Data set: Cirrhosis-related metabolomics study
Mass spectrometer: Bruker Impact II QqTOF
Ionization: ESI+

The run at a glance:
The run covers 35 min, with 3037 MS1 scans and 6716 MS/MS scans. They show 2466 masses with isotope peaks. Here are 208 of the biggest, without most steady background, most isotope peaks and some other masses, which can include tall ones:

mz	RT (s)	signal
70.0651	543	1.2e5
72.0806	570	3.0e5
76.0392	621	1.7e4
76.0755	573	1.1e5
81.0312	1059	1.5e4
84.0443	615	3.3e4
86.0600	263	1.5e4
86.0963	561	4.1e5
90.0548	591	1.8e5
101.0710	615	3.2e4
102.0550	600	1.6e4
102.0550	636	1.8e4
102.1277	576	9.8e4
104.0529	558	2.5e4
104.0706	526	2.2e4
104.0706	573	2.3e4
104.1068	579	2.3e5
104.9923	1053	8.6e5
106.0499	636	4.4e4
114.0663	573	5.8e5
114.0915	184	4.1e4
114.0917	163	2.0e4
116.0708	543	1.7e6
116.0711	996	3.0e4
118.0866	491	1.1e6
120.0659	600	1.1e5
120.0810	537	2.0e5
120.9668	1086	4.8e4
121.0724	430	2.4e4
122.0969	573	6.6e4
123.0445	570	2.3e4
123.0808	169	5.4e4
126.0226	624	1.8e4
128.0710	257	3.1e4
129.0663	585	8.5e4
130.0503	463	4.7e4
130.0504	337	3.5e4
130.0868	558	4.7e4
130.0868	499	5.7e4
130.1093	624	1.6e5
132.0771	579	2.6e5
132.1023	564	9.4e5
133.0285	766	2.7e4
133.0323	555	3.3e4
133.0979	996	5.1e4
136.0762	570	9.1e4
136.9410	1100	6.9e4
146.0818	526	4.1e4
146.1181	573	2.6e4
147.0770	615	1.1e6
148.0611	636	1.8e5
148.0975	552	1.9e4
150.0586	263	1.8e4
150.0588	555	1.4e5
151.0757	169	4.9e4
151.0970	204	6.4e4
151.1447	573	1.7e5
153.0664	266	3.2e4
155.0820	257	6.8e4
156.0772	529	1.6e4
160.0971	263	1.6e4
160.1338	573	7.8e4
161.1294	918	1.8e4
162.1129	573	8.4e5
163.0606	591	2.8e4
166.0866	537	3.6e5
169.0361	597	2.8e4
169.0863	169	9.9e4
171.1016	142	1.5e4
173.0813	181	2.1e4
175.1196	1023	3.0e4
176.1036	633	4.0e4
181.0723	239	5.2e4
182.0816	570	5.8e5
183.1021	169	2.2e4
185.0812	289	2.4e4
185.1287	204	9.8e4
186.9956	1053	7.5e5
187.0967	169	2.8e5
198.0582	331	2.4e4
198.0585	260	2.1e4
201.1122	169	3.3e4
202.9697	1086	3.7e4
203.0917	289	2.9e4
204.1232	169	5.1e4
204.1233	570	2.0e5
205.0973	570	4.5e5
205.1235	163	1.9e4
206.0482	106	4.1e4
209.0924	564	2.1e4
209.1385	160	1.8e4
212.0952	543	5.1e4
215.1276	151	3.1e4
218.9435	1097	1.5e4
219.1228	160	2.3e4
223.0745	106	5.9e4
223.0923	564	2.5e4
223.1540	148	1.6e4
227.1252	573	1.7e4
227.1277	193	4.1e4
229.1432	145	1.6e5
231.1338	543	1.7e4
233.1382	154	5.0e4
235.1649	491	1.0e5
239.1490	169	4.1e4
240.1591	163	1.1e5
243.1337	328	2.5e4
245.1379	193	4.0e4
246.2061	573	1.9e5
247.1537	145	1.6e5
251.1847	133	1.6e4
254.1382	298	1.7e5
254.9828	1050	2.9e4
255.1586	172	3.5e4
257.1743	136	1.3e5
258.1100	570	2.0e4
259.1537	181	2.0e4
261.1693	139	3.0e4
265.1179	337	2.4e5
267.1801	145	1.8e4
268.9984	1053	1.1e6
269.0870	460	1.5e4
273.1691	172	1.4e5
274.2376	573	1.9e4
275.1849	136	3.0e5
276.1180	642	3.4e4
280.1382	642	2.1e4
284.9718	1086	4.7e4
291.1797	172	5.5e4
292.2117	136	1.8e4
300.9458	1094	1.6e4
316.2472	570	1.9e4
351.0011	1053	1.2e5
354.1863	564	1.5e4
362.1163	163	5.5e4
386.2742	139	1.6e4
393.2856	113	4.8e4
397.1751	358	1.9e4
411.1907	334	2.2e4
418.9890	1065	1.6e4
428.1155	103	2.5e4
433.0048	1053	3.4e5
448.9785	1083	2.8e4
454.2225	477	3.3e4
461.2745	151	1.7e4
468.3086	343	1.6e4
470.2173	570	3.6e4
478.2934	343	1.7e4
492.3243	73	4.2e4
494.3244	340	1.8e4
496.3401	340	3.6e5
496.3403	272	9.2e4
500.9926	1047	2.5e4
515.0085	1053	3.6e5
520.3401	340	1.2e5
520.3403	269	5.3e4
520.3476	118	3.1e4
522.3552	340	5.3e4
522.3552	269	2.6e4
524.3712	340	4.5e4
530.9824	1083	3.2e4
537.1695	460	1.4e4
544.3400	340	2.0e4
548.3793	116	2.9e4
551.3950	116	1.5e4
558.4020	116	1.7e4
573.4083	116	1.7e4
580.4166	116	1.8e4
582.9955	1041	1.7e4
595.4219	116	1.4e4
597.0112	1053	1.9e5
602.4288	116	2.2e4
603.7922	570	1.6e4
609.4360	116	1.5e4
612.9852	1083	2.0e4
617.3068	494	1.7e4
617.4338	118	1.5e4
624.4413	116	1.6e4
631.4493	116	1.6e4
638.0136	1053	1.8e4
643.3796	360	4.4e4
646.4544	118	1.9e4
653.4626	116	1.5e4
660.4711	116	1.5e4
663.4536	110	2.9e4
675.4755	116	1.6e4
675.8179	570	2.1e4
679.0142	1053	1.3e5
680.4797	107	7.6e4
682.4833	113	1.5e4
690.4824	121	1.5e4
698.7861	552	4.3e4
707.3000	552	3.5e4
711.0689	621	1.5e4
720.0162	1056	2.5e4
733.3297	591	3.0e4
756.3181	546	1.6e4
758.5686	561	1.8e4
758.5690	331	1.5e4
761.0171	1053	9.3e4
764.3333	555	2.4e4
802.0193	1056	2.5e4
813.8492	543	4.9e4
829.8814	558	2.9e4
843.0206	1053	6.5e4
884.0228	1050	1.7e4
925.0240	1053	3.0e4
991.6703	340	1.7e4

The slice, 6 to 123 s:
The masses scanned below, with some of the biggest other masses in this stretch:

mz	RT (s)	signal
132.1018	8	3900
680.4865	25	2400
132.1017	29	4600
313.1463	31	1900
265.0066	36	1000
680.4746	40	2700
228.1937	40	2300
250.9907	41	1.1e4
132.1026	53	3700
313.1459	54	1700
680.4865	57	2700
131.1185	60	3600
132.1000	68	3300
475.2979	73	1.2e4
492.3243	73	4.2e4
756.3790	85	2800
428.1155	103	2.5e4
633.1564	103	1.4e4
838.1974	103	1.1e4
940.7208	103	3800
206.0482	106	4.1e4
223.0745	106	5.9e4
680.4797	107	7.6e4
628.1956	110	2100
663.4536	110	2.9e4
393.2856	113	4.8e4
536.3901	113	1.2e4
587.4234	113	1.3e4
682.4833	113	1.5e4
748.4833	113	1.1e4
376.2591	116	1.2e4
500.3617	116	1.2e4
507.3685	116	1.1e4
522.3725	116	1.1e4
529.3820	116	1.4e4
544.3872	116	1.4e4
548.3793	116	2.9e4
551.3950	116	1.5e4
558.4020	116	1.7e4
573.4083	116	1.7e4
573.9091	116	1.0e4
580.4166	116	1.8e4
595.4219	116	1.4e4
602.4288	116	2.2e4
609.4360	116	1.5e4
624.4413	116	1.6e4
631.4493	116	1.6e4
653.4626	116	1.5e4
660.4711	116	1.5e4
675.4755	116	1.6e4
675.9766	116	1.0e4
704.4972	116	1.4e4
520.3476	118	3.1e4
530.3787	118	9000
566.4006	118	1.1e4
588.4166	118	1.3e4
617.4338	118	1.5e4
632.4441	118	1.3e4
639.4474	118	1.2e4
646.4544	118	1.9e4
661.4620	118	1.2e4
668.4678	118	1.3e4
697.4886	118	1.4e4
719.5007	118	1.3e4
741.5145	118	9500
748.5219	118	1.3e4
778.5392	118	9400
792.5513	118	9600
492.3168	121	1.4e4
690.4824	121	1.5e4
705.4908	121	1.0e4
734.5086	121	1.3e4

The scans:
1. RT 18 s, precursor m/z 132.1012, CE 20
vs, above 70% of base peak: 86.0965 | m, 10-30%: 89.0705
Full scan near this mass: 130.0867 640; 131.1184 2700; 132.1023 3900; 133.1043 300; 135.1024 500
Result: C6H14NO2+; most likely C6H13NO2 as [M+H]+. No structure assigned.
Candidates for C6H13NO2 [M+H]+, with the chance of each:
- Leucine, CC(C)CC(N)C(=O)O, p=0.13
- Isoleucine, CCC(C)C(N)C(=O)O, p=0.07
- other, p=0.80
Peak assignments:
- 86.0965 C5H12N+ loss of CH2O2

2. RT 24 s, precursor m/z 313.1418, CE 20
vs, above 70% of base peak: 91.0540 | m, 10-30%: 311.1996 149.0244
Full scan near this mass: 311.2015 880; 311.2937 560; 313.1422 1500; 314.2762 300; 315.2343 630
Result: [M+H]+ of C19H20O4; probably Benzyl butyl phthalate, CCCCOC(=O)c1ccccc1C(=O)OCc1ccccc1 or a near isomer. Class: Benzene and substituted derivatives. This scan alone may not settle the call.
Peak assignments:
- 91.0540 C7H7+
- 149.0244 C8H5O3+

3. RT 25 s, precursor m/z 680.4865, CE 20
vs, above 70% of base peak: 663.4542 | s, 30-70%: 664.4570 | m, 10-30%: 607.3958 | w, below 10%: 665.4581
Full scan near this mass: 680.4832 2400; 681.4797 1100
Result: Tentative composition C42H67NO4P+.
Peak assignments:
- 607.3958 C38H56O4P+ loss of C4H11N
- 663.4542 C42H64O4P+ loss of NH3

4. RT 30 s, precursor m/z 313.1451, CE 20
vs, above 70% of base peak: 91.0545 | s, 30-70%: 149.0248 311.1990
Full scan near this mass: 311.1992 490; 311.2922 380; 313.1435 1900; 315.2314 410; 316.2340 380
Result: [M+H]+ of C19H20O4; probably Benzyl butyl phthalate, CCCCOC(=O)c1ccccc1C(=O)OCc1ccccc1 or a near isomer. Class: Benzene and substituted derivatives.
Candidates for C19H20O4 [M+H]+, with the chance of each:
- Benzyl butyl phthalate, CCCCOC(=O)c1ccccc1C(=O)OCc1ccccc1, p=0.45
- other, p=0.55
Peak assignments:
- 91.0545 C7H7+
- 149.0248 C8H5O3+

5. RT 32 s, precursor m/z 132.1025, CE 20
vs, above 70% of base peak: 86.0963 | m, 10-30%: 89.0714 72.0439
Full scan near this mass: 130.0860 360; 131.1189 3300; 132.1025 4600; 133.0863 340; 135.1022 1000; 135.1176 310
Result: C6H14NO2+; most likely C6H13NO2 as [M+H]+. No structure assigned. Class: Carboxylic acids and derivatives.
Peak assignments:
- 72.0439 C3H6NO+ loss of C3H8O
- 86.0963 C5H12N+ loss of CH2O2

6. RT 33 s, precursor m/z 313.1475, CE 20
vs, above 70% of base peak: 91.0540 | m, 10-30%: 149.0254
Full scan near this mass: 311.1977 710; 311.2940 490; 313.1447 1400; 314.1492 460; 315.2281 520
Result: [M+H]+ of C19H20O4; probably Benzyl butyl phthalate, CCCCOC(=O)c1ccccc1C(=O)OCc1ccccc1 or a near isomer. Class: Benzene and substituted derivatives. This scan alone may not settle the call.
Peak assignments:
- 91.0540 C7H7+
- 149.0254 C8H5O3+

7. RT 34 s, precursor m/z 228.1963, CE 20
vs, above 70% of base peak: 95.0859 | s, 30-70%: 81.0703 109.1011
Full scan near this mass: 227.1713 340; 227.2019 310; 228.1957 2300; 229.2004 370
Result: The ion is C13H26NO2+.
Peak assignments:
- 81.0703 C6H9+
- 95.0859 C7H11+
- 109.1011 C8H13+

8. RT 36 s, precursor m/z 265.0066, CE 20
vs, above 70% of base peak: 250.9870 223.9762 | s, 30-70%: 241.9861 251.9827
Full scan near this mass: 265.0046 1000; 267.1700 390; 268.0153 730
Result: Likely inorganic or metal-containing ion.

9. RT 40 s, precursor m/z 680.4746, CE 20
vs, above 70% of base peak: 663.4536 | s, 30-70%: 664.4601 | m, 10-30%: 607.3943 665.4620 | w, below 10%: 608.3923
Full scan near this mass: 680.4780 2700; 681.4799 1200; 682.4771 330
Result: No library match. Formula candidates: C35H70NO9S+ 0.14. Neutral losses: NH3 to 663.4536.

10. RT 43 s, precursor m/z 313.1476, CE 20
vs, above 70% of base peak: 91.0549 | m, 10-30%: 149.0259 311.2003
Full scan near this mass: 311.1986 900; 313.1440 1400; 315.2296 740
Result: [M+H]+ of C19H20O4; probably Benzyl butyl phthalate, CCCCOC(=O)c1ccccc1C(=O)OCc1ccccc1 or a near isomer. Class: Benzene and substituted derivatives.
Candidates for C19H20O4 [M+H]+, with the chance of each:
- Benzyl butyl phthalate, CCCCOC(=O)c1ccccc1C(=O)OCc1ccccc1, p=0.45
- other, p=0.55
Peak assignments:
- 91.0549 C7H7+

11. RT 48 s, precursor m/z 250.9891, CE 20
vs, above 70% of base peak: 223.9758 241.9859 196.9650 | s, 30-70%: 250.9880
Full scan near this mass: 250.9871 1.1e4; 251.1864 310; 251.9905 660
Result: Likely inorganic or metal-containing ion.

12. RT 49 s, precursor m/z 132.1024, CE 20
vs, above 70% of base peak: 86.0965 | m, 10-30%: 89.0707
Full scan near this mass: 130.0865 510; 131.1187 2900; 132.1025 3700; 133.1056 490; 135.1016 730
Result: C6H14NO2+; most likely C6H13NO2 as [M+H]+. No structure assigned. Class: Carboxylic acids and derivatives.
Candidates for C6H13NO2 [M+H]+, with the chance of each:
- Leucine, CC(C)CC(N)C(=O)O, p=0.14
- Isoleucine, CCC(C)C(N)C(=O)O, p=0.08
- other, p=0.78
Peak assignments:
- 86.0965 C5H12N+ loss of CH2O2

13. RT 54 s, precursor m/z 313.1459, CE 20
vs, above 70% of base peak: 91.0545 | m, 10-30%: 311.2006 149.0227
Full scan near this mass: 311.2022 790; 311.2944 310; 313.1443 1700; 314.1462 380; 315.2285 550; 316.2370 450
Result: [M+H]+ of C19H20O4; probably Benzyl butyl phthalate, CCCCOC(=O)c1ccccc1C(=O)OCc1ccccc1 or a near isomer. Class: Benzene and substituted derivatives.
Candidates for C19H20O4 [M+H]+, with the chance of each:
- Benzyl butyl phthalate, CCCCOC(=O)c1ccccc1C(=O)OCc1ccccc1, p=0.45
- other, p=0.55
Peak assignments:
- 91.0545 C7H7+
- 149.0227 C8H5O3+

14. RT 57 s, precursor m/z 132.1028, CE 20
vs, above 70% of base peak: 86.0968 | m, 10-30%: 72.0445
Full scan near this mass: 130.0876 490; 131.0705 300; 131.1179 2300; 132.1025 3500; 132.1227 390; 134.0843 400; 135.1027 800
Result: C6H14NO2+; most likely C6H13NO2 as [M+H]+. No structure assigned. This scan alone may not settle the call.
Peak assignments:
- 72.0445 C3H6NO+ loss of C3H8O
- 86.0968 C5H12N+ loss of CH2O2

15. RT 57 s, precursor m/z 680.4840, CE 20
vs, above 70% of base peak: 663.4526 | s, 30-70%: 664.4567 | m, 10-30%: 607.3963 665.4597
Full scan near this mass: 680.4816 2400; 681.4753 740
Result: Tentative composition C42H67NO4P+.
Peak assignments:
- 607.3963 C38H56O4P+ loss of C4H11N
- 663.4526 C42H64O4P+ loss of NH3

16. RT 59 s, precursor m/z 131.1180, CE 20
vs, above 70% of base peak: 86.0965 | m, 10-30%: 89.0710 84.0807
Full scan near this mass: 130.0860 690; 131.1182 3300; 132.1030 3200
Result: C6H15N2O+; most likely C6H14N2O as [M+H]+. No structure assigned.
Peak assignments:
- 84.0807 C5H10N+ loss of CH5NO
- 86.0965 C5H12N+ loss of CH3NO
- 89.0710 C3H9N2O+ loss of C3H6

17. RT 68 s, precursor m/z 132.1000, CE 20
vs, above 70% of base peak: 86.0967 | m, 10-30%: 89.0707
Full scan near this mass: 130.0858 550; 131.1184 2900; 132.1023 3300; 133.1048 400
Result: C6H14NO2+; most likely C6H13NO2 as [M+H]+. No structure assigned. Class: Carboxylic acids and derivatives.
Candidates for C6H13NO2 [M+H]+, with the chance of each:
- Leucine, CC(C)CC(N)C(=O)O, p=0.13
- Isoleucine, CCC(C)C(N)C(=O)O, p=0.07
- other, p=0.80
Peak assignments:
- 86.0967 C5H12N+ loss of CH2O2

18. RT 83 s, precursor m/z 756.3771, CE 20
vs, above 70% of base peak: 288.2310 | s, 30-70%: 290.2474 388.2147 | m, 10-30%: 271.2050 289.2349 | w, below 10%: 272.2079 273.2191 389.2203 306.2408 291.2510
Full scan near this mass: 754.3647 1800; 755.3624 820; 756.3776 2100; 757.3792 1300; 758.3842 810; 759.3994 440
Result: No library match. Formula candidates: C41H58NO10S+ 0.14.

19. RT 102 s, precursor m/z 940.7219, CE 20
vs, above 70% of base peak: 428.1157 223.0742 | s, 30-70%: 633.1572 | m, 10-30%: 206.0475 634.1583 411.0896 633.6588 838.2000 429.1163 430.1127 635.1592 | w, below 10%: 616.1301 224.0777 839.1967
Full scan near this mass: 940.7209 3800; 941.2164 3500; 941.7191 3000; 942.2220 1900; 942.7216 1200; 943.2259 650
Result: Likely multiply charged ion. Another ion of the same compound would help confirm this.

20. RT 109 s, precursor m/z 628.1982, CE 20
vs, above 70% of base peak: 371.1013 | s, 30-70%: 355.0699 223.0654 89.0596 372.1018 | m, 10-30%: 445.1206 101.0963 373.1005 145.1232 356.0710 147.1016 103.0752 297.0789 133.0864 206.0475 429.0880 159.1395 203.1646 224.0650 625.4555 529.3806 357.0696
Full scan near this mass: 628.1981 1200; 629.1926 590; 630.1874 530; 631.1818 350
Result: Likely siloxane background ion. This scan alone may not settle the call.

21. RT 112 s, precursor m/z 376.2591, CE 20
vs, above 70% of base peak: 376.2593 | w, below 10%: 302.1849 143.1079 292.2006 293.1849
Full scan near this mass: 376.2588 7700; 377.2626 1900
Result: C21H34N3O3+; most likely C21H33N3O3 as [M+H]+. No structure assigned.
Candidates for C21H33N3O3 [M+H]+, with the chance of each:
- CC(C)(C)C(=O)Nc1cc(NC(=O)C(C)(C)C)cc(NC(=O)C(C)(C)C)c1, p=0.43
- N-tert-butyl-3,5-bis(3-methylbutanoylamino)benzamide, CC(C)CC(=O)Nc1cc(NC(=O)CC(C)C)cc(C(=O)NC(C)(C)C)c1, p=0.05
- other, p=0.52
Peak assignments:
- 143.1079 C8H15O2+
- 292.2006 C16H26N3O2+ loss of C5H8O
- 293.1849 C16H25N2O3+ loss of C5H9N
- 302.1849 C17H24N3O2+ loss of C4H10O
- 376.2593 C21H34N3O3+ (precursor)

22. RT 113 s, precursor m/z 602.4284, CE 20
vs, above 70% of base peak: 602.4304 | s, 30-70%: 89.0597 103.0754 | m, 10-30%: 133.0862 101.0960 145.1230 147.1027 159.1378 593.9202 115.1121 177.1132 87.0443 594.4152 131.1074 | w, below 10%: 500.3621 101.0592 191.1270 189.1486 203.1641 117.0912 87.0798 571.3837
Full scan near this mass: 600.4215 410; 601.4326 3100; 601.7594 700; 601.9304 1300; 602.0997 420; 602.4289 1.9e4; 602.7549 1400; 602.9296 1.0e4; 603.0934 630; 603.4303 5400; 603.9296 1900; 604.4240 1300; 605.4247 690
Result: Likely multiply charged ion. Another ion of the same compound would help confirm this.

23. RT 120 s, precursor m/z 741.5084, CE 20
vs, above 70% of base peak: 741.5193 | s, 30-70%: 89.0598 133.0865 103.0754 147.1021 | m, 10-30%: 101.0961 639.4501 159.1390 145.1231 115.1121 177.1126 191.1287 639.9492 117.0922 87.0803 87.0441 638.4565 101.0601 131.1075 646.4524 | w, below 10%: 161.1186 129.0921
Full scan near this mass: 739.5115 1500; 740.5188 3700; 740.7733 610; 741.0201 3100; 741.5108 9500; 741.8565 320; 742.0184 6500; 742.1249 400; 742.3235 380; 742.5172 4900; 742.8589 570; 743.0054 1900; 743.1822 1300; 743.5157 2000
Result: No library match. Formula candidates: C41H74O9P+ 0.20. Fragments with one fitting formula: 89.0598 C4H9O2+, 87.0441 C4H7O2+. The spectrum may be mixed.

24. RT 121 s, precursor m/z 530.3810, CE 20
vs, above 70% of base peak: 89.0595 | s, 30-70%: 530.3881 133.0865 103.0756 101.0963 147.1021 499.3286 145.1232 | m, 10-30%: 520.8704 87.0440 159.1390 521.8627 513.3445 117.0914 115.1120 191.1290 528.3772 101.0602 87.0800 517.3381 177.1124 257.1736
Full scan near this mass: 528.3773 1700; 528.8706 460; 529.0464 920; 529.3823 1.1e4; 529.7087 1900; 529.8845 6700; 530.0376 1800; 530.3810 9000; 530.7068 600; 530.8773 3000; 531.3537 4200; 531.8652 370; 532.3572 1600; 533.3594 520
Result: Likely multiply charged ion. Another ion of the same compound would help confirm this. The spectrum may be mixed.

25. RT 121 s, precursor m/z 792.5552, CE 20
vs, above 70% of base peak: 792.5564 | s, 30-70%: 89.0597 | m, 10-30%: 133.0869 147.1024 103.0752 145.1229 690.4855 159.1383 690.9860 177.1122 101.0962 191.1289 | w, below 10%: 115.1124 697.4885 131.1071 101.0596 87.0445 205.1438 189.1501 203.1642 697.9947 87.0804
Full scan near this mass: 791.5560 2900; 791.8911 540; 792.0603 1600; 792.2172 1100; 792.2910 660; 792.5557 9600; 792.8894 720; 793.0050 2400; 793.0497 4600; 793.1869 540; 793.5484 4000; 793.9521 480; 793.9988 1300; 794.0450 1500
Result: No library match. Formula: undetermined. Fragments with one fitting formula: 89.0597 C4H9O2+, 87.0445 C4H7O2+. The spectrum may be mixed.

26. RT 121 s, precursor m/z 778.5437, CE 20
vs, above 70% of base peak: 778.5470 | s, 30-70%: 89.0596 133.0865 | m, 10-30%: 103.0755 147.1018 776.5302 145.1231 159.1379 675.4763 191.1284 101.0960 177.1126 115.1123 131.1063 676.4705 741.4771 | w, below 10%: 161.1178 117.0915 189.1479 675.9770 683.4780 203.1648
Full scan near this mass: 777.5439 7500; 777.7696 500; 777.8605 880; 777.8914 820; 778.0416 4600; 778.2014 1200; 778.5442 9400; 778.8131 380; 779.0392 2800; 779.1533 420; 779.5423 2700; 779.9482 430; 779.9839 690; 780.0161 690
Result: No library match. Formula: undetermined. Fragments with one fitting formula: 89.0596 C4H9O2+. The spectrum may be mixed.

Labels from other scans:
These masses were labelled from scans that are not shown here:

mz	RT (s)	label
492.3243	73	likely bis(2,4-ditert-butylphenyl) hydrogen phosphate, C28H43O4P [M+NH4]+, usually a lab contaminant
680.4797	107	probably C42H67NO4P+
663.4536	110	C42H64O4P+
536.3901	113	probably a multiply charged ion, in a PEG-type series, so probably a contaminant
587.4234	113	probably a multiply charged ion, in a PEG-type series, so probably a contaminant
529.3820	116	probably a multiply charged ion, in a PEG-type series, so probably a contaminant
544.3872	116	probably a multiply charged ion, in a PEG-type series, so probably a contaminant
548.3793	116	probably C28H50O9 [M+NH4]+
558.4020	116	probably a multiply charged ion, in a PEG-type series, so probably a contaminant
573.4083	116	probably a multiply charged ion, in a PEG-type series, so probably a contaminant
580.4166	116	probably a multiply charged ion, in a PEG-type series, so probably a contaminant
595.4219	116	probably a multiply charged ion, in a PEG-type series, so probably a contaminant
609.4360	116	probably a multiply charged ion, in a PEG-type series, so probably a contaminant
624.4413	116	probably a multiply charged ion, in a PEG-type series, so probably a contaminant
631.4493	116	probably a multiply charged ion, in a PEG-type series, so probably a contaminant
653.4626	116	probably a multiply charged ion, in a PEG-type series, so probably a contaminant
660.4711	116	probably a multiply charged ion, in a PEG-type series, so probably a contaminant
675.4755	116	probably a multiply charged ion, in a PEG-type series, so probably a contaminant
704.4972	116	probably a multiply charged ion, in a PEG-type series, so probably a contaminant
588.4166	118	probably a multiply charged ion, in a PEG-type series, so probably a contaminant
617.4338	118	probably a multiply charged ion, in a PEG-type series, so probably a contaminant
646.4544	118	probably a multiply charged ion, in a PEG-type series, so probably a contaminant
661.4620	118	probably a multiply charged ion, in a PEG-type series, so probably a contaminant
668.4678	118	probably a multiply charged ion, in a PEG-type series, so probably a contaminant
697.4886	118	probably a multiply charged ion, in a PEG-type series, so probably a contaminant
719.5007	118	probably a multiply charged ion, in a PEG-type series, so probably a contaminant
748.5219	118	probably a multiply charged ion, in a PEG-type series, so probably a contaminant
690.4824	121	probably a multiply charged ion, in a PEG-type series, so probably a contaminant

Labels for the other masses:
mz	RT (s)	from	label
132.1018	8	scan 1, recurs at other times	probably C6H13NO2 [M+H]+ (perhaps background, or a peak's tail)
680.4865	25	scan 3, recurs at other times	tentatively C42H67NO4P+ (perhaps background, or a peak's tail)
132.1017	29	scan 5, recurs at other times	probably C6H13NO2 [M+H]+ (perhaps background, or a peak's tail)
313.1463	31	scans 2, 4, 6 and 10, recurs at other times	likely Benzyl butyl phthalate or an isomer, C19H20O4 [M+H]+, usually a lab contaminant (perhaps background, or a peak's tail)
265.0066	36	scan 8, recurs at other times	probably an inorganic or metal-containing ion (perhaps background, or a peak's tail)
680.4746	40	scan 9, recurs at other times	unassigned (perhaps background, or a peak's tail)
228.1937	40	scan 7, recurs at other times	C13H26NO2+ (perhaps background, or a peak's tail)
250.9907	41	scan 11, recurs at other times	probably an inorganic or metal-containing ion (perhaps background, or a peak's tail)
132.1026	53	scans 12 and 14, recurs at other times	probably C6H13NO2 [M+H]+ (perhaps background, or a peak's tail)
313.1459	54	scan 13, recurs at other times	likely Benzyl butyl phthalate or an isomer, C19H20O4 [M+H]+, usually a lab contaminant (perhaps background, or a peak's tail)
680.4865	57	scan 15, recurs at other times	tentatively C42H67NO4P+ (perhaps background, or a peak's tail)
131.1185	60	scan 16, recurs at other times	probably C6H14N2O [M+H]+ (perhaps background, or a peak's tail)
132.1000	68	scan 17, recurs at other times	probably C6H13NO2 [M+H]+ (perhaps background, or a peak's tail)
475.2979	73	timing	probably [M+H]+ of the molecule that gives 492.3243 (C28H43O4P), usually a lab contaminant
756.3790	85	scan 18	unassigned
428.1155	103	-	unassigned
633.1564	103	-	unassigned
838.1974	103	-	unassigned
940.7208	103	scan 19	probably a multiply charged ion
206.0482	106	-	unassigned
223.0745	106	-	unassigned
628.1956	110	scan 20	probably a siloxane background ion
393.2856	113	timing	probably [M+NH4]+ of the molecule that gives 376.2591 (C21H33N3O3)
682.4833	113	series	probably a PEG-type polymer or detergent, one of a series 44.026 Da apart in neutral mass
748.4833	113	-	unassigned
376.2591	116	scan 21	probably C21H33N3O3 [M+H]+
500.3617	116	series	probably a PEG-type polymer or detergent, one of a series 44.026 Da apart in neutral mass
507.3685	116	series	probably a PEG-type polymer or detergent, one of a series 44.026 Da apart in neutral mass
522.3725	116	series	probably a PEG-type polymer or detergent, one of a series 44.026 Da apart in neutral mass
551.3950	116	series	probably a PEG-type polymer or detergent, one of a series 44.026 Da apart in neutral mass
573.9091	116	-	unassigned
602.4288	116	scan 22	probably a multiply charged ion, in a PEG-type series, so probably a contaminant
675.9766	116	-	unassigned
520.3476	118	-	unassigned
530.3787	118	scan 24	probably a multiply charged ion
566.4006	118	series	probably a PEG-type polymer or detergent, one of a series 44.026 Da apart in neutral mass
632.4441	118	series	probably a PEG-type polymer or detergent, one of a series 44.026 Da apart in neutral mass
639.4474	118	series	probably a PEG-type polymer or detergent, one of a series 44.026 Da apart in neutral mass
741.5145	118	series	probably a PEG-type polymer or detergent, one of a series 44.026 Da apart in neutral mass
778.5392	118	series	probably a PEG-type polymer or detergent, one of a series 44.026 Da apart in neutral mass
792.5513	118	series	probably a PEG-type polymer or detergent, one of a series 44.026 Da apart in neutral mass
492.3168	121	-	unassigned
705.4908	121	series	probably a PEG-type polymer or detergent, one of a series 44.026 Da apart in neutral mass
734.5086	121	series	probably a PEG-type polymer or detergent, one of a series 44.026 Da apart in neutral mass

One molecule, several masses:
- At 73 s, 2 masses probably come from one molecule, likely bis(2,4-ditert-butylphenyl) hydrogen phosphate (C28H43O4P), usually a lab contaminant: 492.3243 [M+NH4]+ and 475.2979 [M+H]+.
- At 116 s, 2 masses probably come from one molecule, C21H33N3O3: 376.2591 [M+H]+ and 393.2856 [M+NH4]+.